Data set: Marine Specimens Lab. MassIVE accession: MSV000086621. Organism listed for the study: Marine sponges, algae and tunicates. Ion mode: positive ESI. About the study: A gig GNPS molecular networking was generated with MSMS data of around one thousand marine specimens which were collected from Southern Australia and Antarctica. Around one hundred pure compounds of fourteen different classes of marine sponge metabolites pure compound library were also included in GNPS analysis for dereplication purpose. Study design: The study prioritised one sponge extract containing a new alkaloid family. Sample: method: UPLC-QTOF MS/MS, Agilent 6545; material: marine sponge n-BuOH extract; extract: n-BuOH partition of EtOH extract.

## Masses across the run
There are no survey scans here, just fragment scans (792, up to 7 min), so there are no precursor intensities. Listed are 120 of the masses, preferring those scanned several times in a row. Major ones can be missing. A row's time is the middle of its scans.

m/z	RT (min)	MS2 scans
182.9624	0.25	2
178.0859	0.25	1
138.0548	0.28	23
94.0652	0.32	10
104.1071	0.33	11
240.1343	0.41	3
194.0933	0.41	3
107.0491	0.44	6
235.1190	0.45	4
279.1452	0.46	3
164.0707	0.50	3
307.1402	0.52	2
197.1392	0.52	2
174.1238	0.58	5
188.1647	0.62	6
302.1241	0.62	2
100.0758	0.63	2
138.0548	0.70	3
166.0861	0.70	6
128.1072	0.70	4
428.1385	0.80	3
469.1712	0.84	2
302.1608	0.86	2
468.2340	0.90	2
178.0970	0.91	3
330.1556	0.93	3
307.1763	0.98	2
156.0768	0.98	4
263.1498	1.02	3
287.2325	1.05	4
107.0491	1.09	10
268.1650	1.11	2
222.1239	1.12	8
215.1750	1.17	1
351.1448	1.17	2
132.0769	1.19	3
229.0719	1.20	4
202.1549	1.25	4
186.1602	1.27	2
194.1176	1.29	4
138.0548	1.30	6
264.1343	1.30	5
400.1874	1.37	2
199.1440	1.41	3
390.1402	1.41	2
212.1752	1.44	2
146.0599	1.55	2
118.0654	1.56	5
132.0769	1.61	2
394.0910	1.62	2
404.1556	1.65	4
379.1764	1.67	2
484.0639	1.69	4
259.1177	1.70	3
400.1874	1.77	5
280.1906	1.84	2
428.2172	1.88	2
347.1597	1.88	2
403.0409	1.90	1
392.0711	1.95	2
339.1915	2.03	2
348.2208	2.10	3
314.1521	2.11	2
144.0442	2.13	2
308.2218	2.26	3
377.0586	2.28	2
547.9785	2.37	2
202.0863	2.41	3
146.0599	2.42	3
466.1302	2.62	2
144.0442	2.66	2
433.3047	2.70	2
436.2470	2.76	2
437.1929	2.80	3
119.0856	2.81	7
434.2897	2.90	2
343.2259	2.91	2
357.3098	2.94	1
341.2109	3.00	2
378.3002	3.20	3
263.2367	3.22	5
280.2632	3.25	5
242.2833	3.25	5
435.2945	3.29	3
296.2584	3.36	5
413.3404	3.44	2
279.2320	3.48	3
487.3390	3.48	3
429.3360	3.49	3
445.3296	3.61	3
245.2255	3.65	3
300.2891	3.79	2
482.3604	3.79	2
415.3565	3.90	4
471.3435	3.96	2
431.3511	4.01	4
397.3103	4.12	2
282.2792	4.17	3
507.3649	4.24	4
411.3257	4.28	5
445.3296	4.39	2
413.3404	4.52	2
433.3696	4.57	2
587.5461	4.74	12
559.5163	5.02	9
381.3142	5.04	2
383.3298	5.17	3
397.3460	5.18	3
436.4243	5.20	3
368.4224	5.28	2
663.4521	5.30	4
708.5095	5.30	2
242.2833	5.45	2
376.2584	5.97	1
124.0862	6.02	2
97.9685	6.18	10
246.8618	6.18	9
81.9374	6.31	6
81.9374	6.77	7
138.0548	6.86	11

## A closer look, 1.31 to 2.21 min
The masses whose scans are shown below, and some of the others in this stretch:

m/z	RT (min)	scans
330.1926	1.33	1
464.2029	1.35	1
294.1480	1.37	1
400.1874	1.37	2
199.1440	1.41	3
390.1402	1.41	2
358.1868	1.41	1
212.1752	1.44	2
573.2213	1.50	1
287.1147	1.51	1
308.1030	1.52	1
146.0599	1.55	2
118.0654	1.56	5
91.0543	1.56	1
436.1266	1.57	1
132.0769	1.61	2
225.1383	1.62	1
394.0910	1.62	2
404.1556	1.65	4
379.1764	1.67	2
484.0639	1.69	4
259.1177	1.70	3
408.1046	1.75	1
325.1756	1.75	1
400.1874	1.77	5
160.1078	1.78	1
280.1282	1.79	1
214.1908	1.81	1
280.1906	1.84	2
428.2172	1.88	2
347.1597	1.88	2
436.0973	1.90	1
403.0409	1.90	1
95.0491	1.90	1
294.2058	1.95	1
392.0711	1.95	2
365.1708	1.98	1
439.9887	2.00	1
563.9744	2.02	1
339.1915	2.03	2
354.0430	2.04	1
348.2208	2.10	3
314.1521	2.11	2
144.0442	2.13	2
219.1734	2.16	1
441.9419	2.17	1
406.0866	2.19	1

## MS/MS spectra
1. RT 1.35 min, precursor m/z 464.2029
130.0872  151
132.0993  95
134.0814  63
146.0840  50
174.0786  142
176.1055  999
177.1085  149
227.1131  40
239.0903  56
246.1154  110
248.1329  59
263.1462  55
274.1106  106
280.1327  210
Low-mass fragments fit 134.0814 C5H12NO3+, 130.0872 C6H12NO2+. No confident formula. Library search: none.

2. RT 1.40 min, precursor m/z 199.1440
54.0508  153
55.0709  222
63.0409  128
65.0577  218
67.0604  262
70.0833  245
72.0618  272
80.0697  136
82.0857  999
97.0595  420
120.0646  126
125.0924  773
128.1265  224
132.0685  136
No confident formula. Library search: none.

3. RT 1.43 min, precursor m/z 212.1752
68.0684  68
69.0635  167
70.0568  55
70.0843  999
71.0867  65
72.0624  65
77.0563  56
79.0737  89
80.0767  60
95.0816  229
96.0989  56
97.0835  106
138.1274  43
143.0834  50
Ion formula probably C11H22N3O+. A better scan would help confirm this. Much of the strong signal is not assigned to this ion.

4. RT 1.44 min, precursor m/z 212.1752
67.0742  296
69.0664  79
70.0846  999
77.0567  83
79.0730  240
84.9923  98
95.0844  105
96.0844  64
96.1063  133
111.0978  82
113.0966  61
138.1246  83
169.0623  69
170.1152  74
Ion formula probably C11H22N3O+. A better scan would help confirm this. Much of the strong signal is not assigned to this ion.

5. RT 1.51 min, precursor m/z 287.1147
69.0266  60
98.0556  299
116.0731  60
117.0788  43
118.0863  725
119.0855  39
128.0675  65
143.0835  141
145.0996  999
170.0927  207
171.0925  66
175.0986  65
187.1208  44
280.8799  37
Low-mass fragments fit 118.0863 C5H12NO2+. Tentative formulas, best first: C12H20N2O4P+, score 0.16. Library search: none.

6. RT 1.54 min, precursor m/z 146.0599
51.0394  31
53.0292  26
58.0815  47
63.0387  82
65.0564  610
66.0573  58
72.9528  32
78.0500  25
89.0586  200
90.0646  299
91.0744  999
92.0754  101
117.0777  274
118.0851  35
No confident formula. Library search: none.

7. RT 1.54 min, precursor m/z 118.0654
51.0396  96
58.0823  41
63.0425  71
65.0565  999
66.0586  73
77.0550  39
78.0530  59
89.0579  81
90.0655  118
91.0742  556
Composition C8H8N+; not identified further. A better scan would help confirm this. Much of the strong signal is not assigned to this ion.

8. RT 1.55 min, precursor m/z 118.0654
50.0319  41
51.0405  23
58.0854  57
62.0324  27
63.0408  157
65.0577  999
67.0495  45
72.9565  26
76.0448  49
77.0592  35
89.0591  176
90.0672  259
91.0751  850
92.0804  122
Composition C8H8N+; not identified further. A better scan would help confirm this. Much of the strong signal is not assigned to this ion.

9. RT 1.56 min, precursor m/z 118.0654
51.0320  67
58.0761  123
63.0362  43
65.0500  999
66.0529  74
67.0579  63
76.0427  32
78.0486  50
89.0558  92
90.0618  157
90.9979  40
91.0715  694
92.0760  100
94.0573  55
Composition C8H8N+; not identified further. A better scan would help confirm this. Much of the strong signal is not assigned to this ion.

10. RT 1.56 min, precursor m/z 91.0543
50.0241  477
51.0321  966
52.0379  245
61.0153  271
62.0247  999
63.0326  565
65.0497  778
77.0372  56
Ion formula probably C7H7+. A better scan would help confirm this. Much of the strong signal is not assigned to this ion.

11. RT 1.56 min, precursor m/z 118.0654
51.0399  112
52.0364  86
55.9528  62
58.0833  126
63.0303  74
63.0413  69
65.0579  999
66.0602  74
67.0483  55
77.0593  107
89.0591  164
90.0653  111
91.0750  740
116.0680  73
Composition C8H8N+; not identified further. A better scan would help confirm this. Much of the strong signal is not assigned to this ion.

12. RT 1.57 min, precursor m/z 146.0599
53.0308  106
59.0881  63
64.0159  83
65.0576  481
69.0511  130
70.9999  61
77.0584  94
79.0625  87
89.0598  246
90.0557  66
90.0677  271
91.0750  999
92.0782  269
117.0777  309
No confident formula. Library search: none.

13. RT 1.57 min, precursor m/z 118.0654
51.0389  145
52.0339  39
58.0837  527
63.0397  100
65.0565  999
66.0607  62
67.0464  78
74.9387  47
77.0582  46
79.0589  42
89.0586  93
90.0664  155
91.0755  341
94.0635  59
Composition C8H8N+; not identified further. A better scan would help confirm this. Much of the strong signal is not assigned to this ion.

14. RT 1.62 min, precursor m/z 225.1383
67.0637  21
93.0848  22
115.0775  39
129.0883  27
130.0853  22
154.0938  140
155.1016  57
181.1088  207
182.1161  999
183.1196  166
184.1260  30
Composition C15H17N2+; not identified further. A better scan would help confirm this. Much of the strong signal is not assigned to this ion.

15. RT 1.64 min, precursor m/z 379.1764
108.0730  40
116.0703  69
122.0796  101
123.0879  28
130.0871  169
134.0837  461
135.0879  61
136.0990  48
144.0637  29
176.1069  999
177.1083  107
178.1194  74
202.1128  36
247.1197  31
Low-mass fragments fit 130.0871 C6H12NO2+, 122.0796 C4H12NO3+, 116.0703 C5H10NO2+. No confident formula. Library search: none.

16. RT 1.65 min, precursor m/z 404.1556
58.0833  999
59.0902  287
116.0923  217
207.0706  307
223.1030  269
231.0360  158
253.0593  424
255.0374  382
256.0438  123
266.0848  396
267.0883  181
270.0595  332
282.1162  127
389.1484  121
No confident formula. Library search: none.

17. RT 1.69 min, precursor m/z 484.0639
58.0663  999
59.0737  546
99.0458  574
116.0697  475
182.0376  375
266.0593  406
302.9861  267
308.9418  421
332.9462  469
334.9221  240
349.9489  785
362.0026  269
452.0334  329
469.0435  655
Low-mass fragments fit 116.0697 C5H10NO2+, 58.0663 C3H8N+. No confident formula. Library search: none.

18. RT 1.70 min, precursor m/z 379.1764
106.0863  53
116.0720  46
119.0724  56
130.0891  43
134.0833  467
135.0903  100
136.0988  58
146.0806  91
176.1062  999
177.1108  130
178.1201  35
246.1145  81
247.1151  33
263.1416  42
Low-mass fragments fit 146.0806 C6H12NO3+, 106.0863 C4H12NO2+. Tentative formulas, best first: C19H28N2O4P+, score 0.17. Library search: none.

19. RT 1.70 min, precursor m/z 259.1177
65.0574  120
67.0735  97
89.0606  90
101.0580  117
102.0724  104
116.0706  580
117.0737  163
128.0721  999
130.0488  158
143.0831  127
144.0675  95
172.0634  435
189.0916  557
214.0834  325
Low-mass fragments fit 116.0706 C5H10NO2+, 89.0606 C4H9O2+. No confident formula. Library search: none.

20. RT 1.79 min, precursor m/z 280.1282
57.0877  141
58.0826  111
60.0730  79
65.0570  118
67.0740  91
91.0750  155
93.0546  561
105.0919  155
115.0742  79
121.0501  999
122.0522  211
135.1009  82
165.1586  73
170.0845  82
Low-mass fragments fit 135.1009 C6H15O3+, 105.0919 C5H13O2+, 93.0546 C3H9O3+, 91.0750 C4H11O2+. Tentative formulas, best first: C13H18N3O4+, score 0.36. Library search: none.

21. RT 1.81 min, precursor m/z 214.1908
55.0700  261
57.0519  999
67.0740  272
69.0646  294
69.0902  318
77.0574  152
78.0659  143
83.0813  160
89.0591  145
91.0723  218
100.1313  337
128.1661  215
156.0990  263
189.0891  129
No confident formula. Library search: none.

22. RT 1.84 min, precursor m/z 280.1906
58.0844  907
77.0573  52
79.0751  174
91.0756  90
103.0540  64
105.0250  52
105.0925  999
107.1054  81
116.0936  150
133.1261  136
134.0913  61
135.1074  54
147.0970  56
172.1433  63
Low-mass fragments fit 103.0540 C8H7+, 91.0756 C4H11O2+. No confident formula. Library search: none.

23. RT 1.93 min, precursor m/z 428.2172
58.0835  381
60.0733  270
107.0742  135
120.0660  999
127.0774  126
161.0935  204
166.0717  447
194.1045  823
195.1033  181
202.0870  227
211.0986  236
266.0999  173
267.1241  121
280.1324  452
Tentative formulas, best first: C23H30N3O5+, score 0.27. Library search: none.

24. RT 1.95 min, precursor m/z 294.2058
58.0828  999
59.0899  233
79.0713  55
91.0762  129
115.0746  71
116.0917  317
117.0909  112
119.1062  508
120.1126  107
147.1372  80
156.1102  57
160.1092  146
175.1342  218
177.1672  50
Low-mass fragments fit 147.1372 C8H19O2+, 120.1126 C4H14N3O+, 119.1062 C6H15O2+, 91.0762 C4H11O2+. No confident formula. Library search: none.

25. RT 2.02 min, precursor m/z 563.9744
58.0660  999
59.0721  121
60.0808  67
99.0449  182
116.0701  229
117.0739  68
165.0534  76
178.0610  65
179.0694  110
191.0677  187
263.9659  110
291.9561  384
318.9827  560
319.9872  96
Low-mass fragments fit 116.0701 C5H10NO2+, 99.0449 C5H7O2+, 60.0808 C3H10N+, 58.0660 C3H8N+. No confident formula. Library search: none.

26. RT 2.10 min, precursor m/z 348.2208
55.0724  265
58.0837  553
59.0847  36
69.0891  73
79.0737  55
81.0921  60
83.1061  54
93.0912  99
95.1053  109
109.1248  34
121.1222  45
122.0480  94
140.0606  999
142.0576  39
Composition C17H34NO4S+; not identified further. A better scan would help confirm this.

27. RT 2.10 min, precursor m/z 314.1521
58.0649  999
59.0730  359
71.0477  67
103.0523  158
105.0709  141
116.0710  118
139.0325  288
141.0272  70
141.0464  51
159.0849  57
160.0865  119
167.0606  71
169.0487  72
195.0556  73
Low-mass fragments fit 116.0710 C5H10NO2+, 58.0649 C3H8N+. Tentative formulas, best first: C14H24N3O3S+, score 0.27. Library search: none.

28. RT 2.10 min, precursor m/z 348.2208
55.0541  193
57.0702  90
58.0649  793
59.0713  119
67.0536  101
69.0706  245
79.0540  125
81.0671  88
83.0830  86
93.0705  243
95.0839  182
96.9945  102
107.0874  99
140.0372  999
Likely formula C17H33NO4S ([M+H]+, ion C17H34NO4S+).
Assigned peaks:
- m/z 55.0541 C4H7+
- m/z 57.0702 C4H9+
- m/z 58.0649 C3H8N+
- m/z 67.0536 C5H7+
- m/z 69.0706 C5H9+
- m/z 79.0540 C6H7+
- m/z 93.0705 C7H9+
- m/z 95.0839 C7H11+
- m/z 96.9945 CH5O3S+
- m/z 140.0372 C3H10NO3S+
Candidates for C17H33NO4S [M+H]+, with the chance of each:
- CCCCC=CCCCCCCCC(=O)N(C)CCS(=O)(=O)O (in silico) 20%
- none of these 80%

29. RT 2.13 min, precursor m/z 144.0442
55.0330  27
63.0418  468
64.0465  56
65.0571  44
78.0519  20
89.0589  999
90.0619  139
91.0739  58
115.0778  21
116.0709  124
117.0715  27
Composition C9H6NO+; not identified further. A better scan would help confirm this. Much of the strong signal is not assigned to this ion.

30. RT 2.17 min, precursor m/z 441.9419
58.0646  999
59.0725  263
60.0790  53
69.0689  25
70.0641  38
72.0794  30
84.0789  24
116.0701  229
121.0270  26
Low-mass fragments fit 116.0701 C5H10NO2+, 58.0646 C3H8N+. No confident formula. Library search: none.

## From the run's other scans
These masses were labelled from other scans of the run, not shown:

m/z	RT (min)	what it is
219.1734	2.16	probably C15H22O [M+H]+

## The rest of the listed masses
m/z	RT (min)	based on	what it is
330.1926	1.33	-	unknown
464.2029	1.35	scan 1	unknown
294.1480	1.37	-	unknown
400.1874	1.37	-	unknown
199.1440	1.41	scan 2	unknown
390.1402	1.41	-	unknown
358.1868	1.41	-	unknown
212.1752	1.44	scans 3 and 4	tentatively C11H22N3O+ (the spectrum may be mixed)
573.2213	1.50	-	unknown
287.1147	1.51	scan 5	unknown
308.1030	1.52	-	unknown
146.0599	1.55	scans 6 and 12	unknown
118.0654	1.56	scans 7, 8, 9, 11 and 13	probably C8H8N+ (the spectrum may be mixed)
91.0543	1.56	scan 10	tentatively C7H7+ (the spectrum may be mixed)
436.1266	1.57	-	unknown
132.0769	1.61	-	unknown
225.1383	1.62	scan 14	probably C15H17N2+ (the spectrum may be mixed)
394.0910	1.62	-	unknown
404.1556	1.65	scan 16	unknown
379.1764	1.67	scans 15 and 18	unknown
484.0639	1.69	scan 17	unknown
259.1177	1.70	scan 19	unknown
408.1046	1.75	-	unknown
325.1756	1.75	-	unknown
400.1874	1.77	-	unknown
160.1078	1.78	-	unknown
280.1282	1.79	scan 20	unknown
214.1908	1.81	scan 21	unknown
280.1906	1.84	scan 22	unknown
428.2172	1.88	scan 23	unknown
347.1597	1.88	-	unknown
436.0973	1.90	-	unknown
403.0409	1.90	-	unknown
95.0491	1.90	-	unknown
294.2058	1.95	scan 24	unknown
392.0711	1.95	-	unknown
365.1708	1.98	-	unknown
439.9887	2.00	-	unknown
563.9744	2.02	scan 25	unknown
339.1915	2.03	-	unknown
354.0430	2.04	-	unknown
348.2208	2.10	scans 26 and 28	probably C17H33NO4S [M+H]+
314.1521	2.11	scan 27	unknown
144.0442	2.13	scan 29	probably C9H6NO+ (the spectrum may be mixed)
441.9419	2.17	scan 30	unknown
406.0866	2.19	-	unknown